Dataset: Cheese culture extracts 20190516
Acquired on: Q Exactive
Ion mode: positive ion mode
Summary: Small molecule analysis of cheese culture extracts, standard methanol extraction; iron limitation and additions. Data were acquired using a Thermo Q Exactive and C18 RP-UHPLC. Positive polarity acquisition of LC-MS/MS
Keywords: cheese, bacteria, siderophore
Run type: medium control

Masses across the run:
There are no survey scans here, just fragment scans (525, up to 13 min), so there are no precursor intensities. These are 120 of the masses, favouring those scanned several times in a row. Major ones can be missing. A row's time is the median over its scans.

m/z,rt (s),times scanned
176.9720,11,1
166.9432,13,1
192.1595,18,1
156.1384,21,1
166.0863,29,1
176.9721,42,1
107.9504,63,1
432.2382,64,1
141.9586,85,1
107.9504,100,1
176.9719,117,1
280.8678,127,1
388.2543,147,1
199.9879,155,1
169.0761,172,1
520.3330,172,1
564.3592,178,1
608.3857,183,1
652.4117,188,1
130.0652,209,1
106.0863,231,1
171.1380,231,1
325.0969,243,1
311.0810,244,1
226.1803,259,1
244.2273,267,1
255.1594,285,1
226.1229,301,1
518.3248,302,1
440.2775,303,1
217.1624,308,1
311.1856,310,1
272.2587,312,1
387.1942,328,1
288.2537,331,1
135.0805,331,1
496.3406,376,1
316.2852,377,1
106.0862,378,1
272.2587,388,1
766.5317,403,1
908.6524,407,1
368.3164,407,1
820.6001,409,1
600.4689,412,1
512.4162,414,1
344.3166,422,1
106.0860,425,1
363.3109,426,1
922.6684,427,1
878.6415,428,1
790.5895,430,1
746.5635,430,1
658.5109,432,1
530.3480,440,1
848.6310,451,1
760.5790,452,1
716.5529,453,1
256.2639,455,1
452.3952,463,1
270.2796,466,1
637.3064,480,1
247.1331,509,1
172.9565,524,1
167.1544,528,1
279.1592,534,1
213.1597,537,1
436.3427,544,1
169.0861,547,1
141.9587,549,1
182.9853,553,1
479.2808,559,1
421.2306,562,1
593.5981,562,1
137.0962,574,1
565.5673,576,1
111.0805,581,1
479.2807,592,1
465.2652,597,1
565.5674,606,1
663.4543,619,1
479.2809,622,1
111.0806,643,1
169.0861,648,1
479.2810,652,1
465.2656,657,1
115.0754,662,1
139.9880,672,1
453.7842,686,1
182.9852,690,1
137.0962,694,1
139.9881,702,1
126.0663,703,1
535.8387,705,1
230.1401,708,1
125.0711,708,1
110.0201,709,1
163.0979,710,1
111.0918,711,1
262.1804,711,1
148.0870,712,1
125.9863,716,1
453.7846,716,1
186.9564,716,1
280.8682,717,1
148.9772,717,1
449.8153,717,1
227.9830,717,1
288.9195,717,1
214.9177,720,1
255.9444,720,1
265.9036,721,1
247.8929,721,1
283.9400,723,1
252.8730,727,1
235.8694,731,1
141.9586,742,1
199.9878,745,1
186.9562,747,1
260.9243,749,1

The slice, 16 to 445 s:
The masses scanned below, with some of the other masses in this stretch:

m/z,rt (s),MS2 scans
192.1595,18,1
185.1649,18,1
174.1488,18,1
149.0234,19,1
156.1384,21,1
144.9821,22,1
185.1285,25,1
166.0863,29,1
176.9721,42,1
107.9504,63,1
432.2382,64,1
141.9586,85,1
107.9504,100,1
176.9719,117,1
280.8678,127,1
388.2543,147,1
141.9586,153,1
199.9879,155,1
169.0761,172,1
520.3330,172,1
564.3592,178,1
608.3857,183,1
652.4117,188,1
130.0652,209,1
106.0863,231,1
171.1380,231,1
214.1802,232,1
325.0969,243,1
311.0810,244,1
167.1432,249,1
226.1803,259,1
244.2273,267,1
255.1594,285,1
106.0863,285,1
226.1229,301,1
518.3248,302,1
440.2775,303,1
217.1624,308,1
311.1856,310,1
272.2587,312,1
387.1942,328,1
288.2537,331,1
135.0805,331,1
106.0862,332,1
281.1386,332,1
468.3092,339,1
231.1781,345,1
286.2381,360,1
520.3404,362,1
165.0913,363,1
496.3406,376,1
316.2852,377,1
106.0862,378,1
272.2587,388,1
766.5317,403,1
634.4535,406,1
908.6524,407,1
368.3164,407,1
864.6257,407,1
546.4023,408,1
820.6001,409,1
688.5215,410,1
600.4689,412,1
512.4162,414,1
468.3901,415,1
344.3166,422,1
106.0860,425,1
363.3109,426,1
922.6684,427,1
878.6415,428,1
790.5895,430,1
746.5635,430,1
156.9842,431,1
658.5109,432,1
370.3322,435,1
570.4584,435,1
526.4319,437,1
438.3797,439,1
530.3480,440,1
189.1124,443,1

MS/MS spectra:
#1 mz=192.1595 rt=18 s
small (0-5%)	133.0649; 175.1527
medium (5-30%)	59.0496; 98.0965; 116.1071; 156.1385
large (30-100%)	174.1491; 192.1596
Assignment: [M+H]+, C9H21NO3, CC(O)CN(CC(C)O)CC(C)O, Triisopropanolamine [level 2].
Annotated peaks:
192.1596 C9H22NO3+ (precursor)
174.1491 C9H20NO2+
156.1385 C9H18NO+
116.1071 C6H14NO+
98.0965 C6H12N+
59.0496 C3H7O+

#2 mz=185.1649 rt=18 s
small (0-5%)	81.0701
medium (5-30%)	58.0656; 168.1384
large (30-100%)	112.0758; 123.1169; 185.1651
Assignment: Ion formula C10H21N2O+; adduct and structure open. Confidence 1.00.
Annotated peaks:
185.1651 C10H21N2O+ (precursor)
168.1384 C10H18NO+
123.1169 C9H15+
112.0758 C6H10NO+
81.0701 C6H9+
58.0656 C3H8N+

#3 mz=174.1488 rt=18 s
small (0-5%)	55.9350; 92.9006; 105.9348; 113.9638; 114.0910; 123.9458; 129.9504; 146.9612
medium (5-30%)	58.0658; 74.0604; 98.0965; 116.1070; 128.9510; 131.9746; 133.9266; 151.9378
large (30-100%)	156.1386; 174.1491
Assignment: Comes out with scan 1, and together they fit one molecule, C9H21NO3, as [M+H]+ there and [M+H-H2O]+ here. The ion is then C9H20NO2+.
Annotated peaks:
174.1491 C9H20NO2+ (precursor)
156.1386 C9H18NO+
116.1070 C6H14NO+
114.0910 C6H12NO+
98.0965 C6H12N+
74.0604 C3H8NO+
58.0658 C3H8N+

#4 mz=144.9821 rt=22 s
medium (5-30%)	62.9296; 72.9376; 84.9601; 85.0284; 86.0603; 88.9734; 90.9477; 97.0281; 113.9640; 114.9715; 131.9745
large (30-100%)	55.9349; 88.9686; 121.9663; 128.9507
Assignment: Reads as inorganic or metal-containing ion. Confidence 0.80.

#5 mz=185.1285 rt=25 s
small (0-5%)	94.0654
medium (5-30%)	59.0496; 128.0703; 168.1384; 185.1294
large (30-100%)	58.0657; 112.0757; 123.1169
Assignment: Ion formula C9H17N2O2+; adduct and structure open. Confidence 0.99.
Annotated peaks:
185.1294 C9H17N2O2+ (precursor)
128.0703 C6H10NO2+
112.0757 C6H10NO+
94.0654 C6H8N+
59.0496 C3H7O+
58.0657 C3H8N+

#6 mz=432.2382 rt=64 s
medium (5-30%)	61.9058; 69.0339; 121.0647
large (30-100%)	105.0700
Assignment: Best ion formula, uncertain: C24H34NO6+. Confidence 0.85.
Annotated peaks:
121.0647 C8H9O+
105.0700 C8H9+
69.0339 C4H5O+

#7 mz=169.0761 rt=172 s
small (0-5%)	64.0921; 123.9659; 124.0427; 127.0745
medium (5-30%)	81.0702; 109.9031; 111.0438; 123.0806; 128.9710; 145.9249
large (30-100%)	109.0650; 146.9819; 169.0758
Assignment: Unknown.

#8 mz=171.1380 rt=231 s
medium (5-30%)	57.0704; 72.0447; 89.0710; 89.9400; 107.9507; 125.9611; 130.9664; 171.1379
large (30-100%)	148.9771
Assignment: Ion formula C10H19O2+; adduct and structure open. A better scan would help confirm this. Some main peaks are unassigned, so the spectrum may be mixed.

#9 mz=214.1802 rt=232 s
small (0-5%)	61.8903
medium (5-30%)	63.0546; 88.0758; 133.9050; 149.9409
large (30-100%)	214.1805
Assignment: Best ion formula, uncertain: C12H24NO2+.

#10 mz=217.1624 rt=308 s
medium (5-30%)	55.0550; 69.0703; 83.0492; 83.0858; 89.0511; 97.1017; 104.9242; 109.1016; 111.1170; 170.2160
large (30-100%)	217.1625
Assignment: Likely formula C12H24OS ([M+H]+, ion C12H25OS+). A better scan would help confirm this. Confidence 0.87.
Annotated peaks:
217.1625 C12H25OS+ (precursor)
111.1170 C8H15+
109.1016 C8H13+
97.1017 C7H13+
83.0858 C6H11+
83.0492 C5H7O+
69.0703 C5H9+
55.0550 C4H7+

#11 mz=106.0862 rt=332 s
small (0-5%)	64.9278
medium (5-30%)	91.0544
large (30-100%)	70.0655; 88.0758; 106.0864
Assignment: Ion formula C4H12NO2+; adduct and structure open. Confidence 1.00. Class: Organonitrogen compounds.
Annotated peaks:
106.0864 C4H12NO2+ (precursor)
88.0758 C4H10NO+
70.0655 C4H8N+

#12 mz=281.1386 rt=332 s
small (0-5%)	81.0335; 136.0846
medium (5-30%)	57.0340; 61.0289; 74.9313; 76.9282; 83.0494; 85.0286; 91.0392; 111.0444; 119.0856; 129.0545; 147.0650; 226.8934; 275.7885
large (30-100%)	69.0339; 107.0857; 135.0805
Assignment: Ion formula C15H21O5+; adduct and structure open. Confidence 1.00.
Annotated peaks:
147.0650 C6H11O4+
135.0805 C9H11O+
129.0545 C6H9O3+
119.0856 C9H11+
111.0444 C6H7O2+
107.0857 C8H11+
91.0392 C3H7O3+
85.0286 C4H5O2+
83.0494 C5H7O+
81.0335 C5H5O+
69.0339 C4H5O+
61.0289 C2H5O2+
57.0340 C3H5O+
Candidates for C15H22O6 [M+H-H2O]+, with the chance of each:
Cc1ccc(C2OC(CO)C(O)C(C(O)CO)O2)cc1C 27%
Cc1ccc(C2OCC(O)C(C(O)C(O)CO)O2)cc1C 9%
Cc1ccc(C2OCC(O)C(C(O)C(O)CO)O2)c(C)c1 7%
other 57%

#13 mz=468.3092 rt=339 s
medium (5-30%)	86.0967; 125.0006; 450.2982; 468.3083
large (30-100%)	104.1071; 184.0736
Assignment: lysophosphatidylcholine; LPC 14:0; C22H46NO7P; [M+H]+.
Annotated peaks:
468.3083 C22H47NO7P+ (precursor)
450.2982 C22H45NO6P+
184.0736 C5H15NO4P+
125.0006 C2H6O4P+
104.1071 C5H14NO+
86.0967 C5H12N+

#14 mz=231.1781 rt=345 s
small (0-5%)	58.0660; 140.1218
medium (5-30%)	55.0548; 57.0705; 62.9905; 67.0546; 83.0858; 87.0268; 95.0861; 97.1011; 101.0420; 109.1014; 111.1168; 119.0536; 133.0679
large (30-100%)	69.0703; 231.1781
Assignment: Best ion formula, uncertain: C13H27OS+. The call may need more than this one scan. Confidence 0.84.
Annotated peaks:
231.1781 C13H27OS+ (precursor)
133.0679 C6H13OS+
119.0536 C5H11OS+
111.1168 C8H15+
109.1014 C8H13+
101.0420 C5H9S+
97.1011 C7H13+
95.0861 C7H11+
87.0268 C4H7S+
83.0858 C6H11+
69.0703 C5H9+
67.0546 C5H7+
62.9905 CH3OS+
57.0705 C4H9+
55.0548 C4H7+

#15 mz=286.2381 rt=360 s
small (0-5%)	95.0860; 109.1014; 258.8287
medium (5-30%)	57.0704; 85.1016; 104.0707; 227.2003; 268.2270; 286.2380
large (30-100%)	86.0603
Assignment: Likely formula C16H31NO3 ([M+H]+, ion C16H32NO3+). Confidence 0.92.
Annotated peaks:
286.2380 C16H32NO3+ (precursor)
268.2270 C16H30NO2+
227.2003 C14H27O2+
109.1014 C8H13+
104.0707 C4H10NO2+
95.0860 C7H11+
86.0603 C4H8NO+
85.1016 C6H13+
57.0704 C4H9+

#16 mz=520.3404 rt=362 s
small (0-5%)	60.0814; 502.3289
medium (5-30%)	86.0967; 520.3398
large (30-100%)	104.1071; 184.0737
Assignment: lysophosphatidylcholine; LPC 18:2; C26H50NO7P; [M+H]+.
Annotated peaks:
520.3398 C26H51NO7P+ (precursor)
502.3289 C26H49NO6P+
184.0737 C5H15NO4P+
104.1071 C5H14NO+
86.0967 C5H12N+
60.0814 C3H10N+

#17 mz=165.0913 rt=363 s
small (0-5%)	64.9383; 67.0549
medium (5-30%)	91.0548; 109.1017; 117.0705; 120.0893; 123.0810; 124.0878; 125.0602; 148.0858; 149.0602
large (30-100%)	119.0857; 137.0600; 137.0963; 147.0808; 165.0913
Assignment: Ion formula C10H13O2+; adduct and structure open. Confidence 1.00.
Annotated peaks:
165.0913 C10H13O2+ (precursor)
149.0602 C9H9O2+
147.0808 C10H11O+
137.0963 C9H13O+
137.0600 C8H9O2+
125.0602 C7H9O2+
123.0810 C8H11O+
119.0857 C9H11+
117.0705 C9H9+
109.1017 C8H13+
91.0548 C7H7+
67.0549 C5H7+

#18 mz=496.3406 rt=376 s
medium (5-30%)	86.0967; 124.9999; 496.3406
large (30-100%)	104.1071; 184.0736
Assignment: [M+H]+ of LPC 16:0, C24H50NO7P (rule-based lipid annotation).
Annotated peaks:
496.3406 C24H51NO7P+ (precursor)
184.0736 C5H15NO4P+
124.9999 C2H6O4P+
104.1071 C5H14NO+
86.0967 C5H12N+

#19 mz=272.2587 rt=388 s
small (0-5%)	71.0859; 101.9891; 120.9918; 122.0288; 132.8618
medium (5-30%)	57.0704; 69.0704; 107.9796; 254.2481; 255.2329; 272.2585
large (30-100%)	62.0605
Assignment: NAE 14:0, C16H33NO2, [M+H]+; N-acylethanolamine by its class-specific fragments.
Annotated peaks:
272.2585 C16H34NO2+ (precursor)
255.2329 C16H31O2+
254.2481 C16H32NO+
71.0859 C5H11+
69.0704 C5H9+
62.0605 C2H8NO+
57.0704 C4H9+

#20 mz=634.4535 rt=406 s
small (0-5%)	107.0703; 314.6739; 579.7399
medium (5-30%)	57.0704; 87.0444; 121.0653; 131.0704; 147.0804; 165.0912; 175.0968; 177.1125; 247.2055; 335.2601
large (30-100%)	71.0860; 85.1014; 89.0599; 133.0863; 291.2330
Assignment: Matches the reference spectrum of Nonoxynol-9. Formula C33H60O10, ion [M+NH4]+, structure CCCCCCCCCc1ccc(OCCOCCOCCOCCOCCOCCOCCOCCOCCO)cc1.
Annotated peaks:
291.2330 C19H31O2+
247.2055 C17H27O+
177.1125 C8H17O4+
175.0968 C8H15O4+
165.0912 C10H13O2+
147.0804 C10H11O+
133.0863 C6H13O3+
131.0704 C6H11O3+
121.0653 C8H9O+
107.0703 C4H11O3+
89.0599 C4H9O2+
87.0444 C4H7O2+
85.1014 C6H13+
71.0860 C5H11+
57.0704 C4H9+

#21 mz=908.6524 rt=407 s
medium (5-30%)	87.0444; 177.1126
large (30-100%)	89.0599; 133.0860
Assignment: Likely formula C44H90O17 ([M+NH4]+, ion C44H94NO17+). Confidence 0.93. Class: Organooxygen compounds.
Annotated peaks:
177.1126 C8H17O4+
133.0860 C6H13O3+
89.0599 C4H9O2+
87.0444 C4H7O2+

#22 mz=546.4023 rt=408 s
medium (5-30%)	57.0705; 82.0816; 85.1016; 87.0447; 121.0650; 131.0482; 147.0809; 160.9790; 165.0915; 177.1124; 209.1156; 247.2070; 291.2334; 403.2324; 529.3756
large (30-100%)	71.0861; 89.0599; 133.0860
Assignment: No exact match. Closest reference: Nonoxynol-9, CCCCCCCCCc1ccc(OCCOCCOCCOCCOCCOCCOCCOCCOCCO)cc1 ([M+NH4]+ 634.4525), shifted by -88.0524 (-C4H8O2). Ion C29H56NO8+, neutral C29H52O8. The scaffold is a hypothesis.
Annotated peaks:
529.3756 C29H53O8+
403.2324 C20H35O8+
165.0915 C10H13O2+
147.0809 C10H11O+
121.0650 C8H9O+
87.0447 C4H7O2+
85.1016 C6H13+
71.0861 C5H11+
57.0705 C4H9+

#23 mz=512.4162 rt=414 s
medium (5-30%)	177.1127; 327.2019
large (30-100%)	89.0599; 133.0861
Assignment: Likely formula C26H54O8 ([M+NH4]+, ion C26H58NO8+). Confidence 0.96. Class: Organooxygen compounds.
Annotated peaks:
327.2019 C14H31O8+
177.1127 C8H17O4+
133.0861 C6H13O3+
89.0599 C4H9O2+

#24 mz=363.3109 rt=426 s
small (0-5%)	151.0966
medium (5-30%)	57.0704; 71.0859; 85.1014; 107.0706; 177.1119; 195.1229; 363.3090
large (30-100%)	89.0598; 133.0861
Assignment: C20H42O5, seen as [M+H]+. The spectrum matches 3,6,9,12-Tetraoxatetracosan-1-ol, CCCCCCCCCCCCOCCOCCOCCOCCO (MSI level 2). Chain, branch and double-bond positions are not determined.
Annotated peaks:
363.3090 C20H43O5+ (precursor)
195.1229 C8H19O5+
151.0966 C6H15O4+
107.0706 C4H11O3+
85.1014 C6H13+
71.0859 C5H11+
57.0704 C4H9+

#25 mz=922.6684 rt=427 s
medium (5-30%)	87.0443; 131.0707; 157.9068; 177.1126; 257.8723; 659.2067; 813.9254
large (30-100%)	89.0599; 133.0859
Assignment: Likely formula C45H92O17 ([M+NH4]+, ion C45H96NO17+). Confidence 0.85. Class: Organooxygen compounds.
Annotated peaks:
177.1126 C8H17O4+
133.0859 C6H13O3+
131.0707 C6H11O3+
89.0599 C4H9O2+
87.0443 C4H7O2+
Candidates for C45H92O17 [M+NH4]+, with the chance of each:
CCCCCCCCCCCCCOCCOCCOCCOCCOCCOCCOCCOCCOCCOCCOCCOCCOCCOCCOCCOCCO 41%
CC(C)CCCCCCCCCCOCCOCCOCCOCCOCCOCCOCCOCCOCCOCCOCCOCCOCCOCCOCCOCCO 3%
other 56%

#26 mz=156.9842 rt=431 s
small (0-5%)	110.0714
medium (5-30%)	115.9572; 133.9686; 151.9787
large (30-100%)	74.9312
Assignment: Reads as inorganic or metal-containing ion. Confidence 0.80.

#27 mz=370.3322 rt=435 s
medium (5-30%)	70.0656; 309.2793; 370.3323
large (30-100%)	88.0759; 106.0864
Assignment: Level 3: C22H43NO3 | [M+H]+ | FA 18:1 amide of diethanolamine or isomer. (N-acyl amide).
Annotated peaks:
370.3323 C22H44NO3+ (precursor)
309.2793 C20H37O2+
106.0864 C4H12NO2+
88.0759 C4H10NO+
70.0656 C4H8N+

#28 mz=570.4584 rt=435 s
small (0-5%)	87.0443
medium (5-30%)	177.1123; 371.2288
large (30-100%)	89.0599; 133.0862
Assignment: Likely formula C29H60O9 ([M+NH4]+, ion C29H64NO9+). Confidence 0.96. Class: Organooxygen compounds.
Annotated peaks:
371.2288 C16H35O9+
177.1123 C8H17O4+
133.0862 C6H13O3+
89.0599 C4H9O2+
87.0443 C4H7O2+
Candidates for C29H60O9 [M+NH4]+, with the chance of each:
CCCCCCCCCCCC(C)OCCOCCOCCOCCOCCOCCOCCOCCO 26%
CCCCCCCCCCCCCOCCOCCOCCOCCOCCOCCOCCOCCO 14%
CCCCCCCCCCC(CC)OCCOCCOCCOCCOCCOCCOCCOCCO (in silico) 4%
CCCCCCC(CCCCCC)OCCOCCOCCOCCOCCOCCOCCOCCO (in silico) 3%
other 53%

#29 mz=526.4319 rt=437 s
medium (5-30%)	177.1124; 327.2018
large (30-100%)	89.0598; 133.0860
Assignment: Likely formula C27H56O8 ([M+NH4]+, ion C27H60NO8+). Confidence 0.99. Class: Organooxygen compounds.
Annotated peaks:
327.2018 C14H31O8+
Candidates for C27H56O8 [M+NH4]+, with the chance of each:
CCCCCCCCCCCCCOCCOCCOCCOCCOCCOCCOCCO 19%
CCCCCCCCCCCC(C)OCCOCCOCCOCCOCCOCCOCCO (in silico) 10%
other 71%

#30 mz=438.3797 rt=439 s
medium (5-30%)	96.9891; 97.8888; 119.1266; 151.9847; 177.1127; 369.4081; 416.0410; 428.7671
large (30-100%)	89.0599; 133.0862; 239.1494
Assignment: Likely formula C23H48O6 ([M+NH4]+, ion C23H52NO6+). Confidence 0.88. Class: Organooxygen compounds.
Annotated peaks:
239.1494 C10H23O6+
Candidates for C23H48O6 [M+NH4]+, with the chance of each:
2-[2-[2-[2-(2-tridecoxyethoxy)ethoxy]ethoxy]ethoxy]ethanol, CCCCCCCCCCCCCOCCOCCOCCOCCOCCO 13%
CCCCCCCCCCCC(C)OCCOCCOCCOCCOCCO (in silico) 8%
CCCCCCCC(CCCCC)OCCOCCOCCOCCOCCO 3%
other 76%

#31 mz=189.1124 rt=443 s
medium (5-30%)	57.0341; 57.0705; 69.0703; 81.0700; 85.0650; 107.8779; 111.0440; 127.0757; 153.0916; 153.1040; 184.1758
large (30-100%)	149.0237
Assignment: Likely formula C9H16O4 ([M+H]+, ion C9H17O4+). Some main peaks are unassigned, so the spectrum may be mixed.

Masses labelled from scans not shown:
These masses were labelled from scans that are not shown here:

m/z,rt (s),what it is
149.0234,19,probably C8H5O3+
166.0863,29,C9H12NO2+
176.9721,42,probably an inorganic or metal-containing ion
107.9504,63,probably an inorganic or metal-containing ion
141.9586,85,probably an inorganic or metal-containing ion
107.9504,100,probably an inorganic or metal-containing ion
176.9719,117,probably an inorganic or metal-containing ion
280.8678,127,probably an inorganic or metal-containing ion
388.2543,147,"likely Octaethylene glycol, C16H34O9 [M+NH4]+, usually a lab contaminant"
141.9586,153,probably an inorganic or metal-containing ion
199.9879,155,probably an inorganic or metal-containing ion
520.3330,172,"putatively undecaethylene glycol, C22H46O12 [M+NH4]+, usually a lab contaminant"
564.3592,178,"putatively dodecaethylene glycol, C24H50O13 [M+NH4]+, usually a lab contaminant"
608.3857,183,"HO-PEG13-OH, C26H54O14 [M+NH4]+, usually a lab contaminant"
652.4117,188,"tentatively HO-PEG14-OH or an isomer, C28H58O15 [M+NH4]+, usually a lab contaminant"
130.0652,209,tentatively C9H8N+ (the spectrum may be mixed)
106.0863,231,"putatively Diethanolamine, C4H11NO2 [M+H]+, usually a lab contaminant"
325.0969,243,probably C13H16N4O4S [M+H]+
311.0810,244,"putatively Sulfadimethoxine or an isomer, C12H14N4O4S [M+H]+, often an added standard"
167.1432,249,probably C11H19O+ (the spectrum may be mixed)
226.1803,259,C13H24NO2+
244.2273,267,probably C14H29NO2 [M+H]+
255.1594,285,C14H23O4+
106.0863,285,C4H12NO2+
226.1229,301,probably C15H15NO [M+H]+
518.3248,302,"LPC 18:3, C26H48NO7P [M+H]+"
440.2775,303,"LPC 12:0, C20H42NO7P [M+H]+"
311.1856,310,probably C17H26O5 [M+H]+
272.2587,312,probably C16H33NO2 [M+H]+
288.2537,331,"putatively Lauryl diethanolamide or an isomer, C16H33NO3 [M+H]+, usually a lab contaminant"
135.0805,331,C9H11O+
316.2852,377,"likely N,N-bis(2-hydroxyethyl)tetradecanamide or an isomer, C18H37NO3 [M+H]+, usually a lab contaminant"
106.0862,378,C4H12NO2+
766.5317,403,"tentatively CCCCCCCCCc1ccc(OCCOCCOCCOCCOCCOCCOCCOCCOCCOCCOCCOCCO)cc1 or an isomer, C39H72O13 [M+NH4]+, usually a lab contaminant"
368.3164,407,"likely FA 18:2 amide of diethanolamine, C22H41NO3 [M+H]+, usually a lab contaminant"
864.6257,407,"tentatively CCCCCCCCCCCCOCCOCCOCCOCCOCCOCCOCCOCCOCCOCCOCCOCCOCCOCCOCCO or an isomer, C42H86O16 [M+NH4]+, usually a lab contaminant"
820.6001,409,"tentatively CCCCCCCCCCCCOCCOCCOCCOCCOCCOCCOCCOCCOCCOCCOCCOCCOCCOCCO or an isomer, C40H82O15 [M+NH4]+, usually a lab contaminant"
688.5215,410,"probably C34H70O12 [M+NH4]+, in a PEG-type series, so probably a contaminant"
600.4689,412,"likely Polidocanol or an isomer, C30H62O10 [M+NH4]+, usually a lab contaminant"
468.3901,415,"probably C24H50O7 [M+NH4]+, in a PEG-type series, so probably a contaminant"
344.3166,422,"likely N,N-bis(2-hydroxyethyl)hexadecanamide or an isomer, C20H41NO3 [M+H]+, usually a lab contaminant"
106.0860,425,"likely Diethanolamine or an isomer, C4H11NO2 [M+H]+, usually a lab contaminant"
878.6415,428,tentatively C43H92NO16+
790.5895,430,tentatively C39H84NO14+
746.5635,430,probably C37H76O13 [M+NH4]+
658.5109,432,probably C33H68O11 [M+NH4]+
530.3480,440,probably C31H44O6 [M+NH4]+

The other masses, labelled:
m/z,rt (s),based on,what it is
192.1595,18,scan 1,"putatively Triisopropanolamine, C9H21NO3 [M+H]+, usually a lab contaminant"
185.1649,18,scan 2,C10H21N2O+
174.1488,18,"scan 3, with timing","probably [M+H-H2O]+ of the molecule that gives 192.1595 (putatively Triisopropanolamine), usually a lab contaminant"
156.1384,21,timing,"probably [M+H-2H2O]+ of the molecule that gives 192.1595 (putatively Triisopropanolamine), usually a lab contaminant"
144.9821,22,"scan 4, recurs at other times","probably an inorganic or metal-containing ion (perhaps background, or a peak's tail)"
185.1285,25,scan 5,C9H17N2O2+
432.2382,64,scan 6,tentatively C24H34NO6+
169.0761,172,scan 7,not assigned
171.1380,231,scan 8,probably C10H19O2+ (the spectrum may be mixed)
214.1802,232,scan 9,tentatively C12H24NO2+
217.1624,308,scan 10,probably C12H24OS [M+H]+
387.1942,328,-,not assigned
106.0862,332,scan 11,C4H12NO2+
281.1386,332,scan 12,C15H21O5+
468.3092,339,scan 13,"LPC 14:0, C22H46NO7P [M+H]+"
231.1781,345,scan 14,tentatively C13H27OS+
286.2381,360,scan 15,probably C16H31NO3 [M+H]+
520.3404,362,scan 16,"LPC 18:2, C26H50NO7P [M+H]+"
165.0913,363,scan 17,C10H13O2+
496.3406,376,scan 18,"LPC 16:0, C24H50NO7P [M+H]+"
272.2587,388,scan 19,"NAE 14:0, C16H33NO2 [M+H]+"
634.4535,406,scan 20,"putatively Nonoxynol-9, C33H60O10 [M+NH4]+, usually a lab contaminant"
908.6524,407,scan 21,"probably C44H90O17 [M+NH4]+, in a PEG-type series, so probably a contaminant"
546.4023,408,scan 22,probably C29H52O8 [M+NH4]+
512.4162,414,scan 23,"probably C26H54O8 [M+NH4]+, in a PEG-type series, so probably a contaminant"
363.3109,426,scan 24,"putatively 3,6,9,12-Tetraoxatetracosan-1-ol or an isomer, C20H42O5 [M+H]+, usually a lab contaminant"
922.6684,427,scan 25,probably C45H92O17 [M+NH4]+
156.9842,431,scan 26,probably an inorganic or metal-containing ion
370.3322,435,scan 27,"tentatively FA 18:1 amide of diethanolamine or an isomer, C22H43NO3 [M+H]+, usually a lab contaminant"
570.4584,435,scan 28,probably C29H60O9 [M+NH4]+
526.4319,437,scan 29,probably C27H56O8 [M+NH4]+
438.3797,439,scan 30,probably C23H48O6 [M+NH4]+
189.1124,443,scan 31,probably C9H16O4 [M+H]+ (the spectrum may be mixed)

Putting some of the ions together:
- At 18 s, 3 masses probably come from one molecule, putatively Triisopropanolamine (C9H21NO3), usually a lab contaminant: 192.1595 [M+H]+, 174.1488 [M+H-H2O]+ and 156.1384 [M+H-2H2O]+.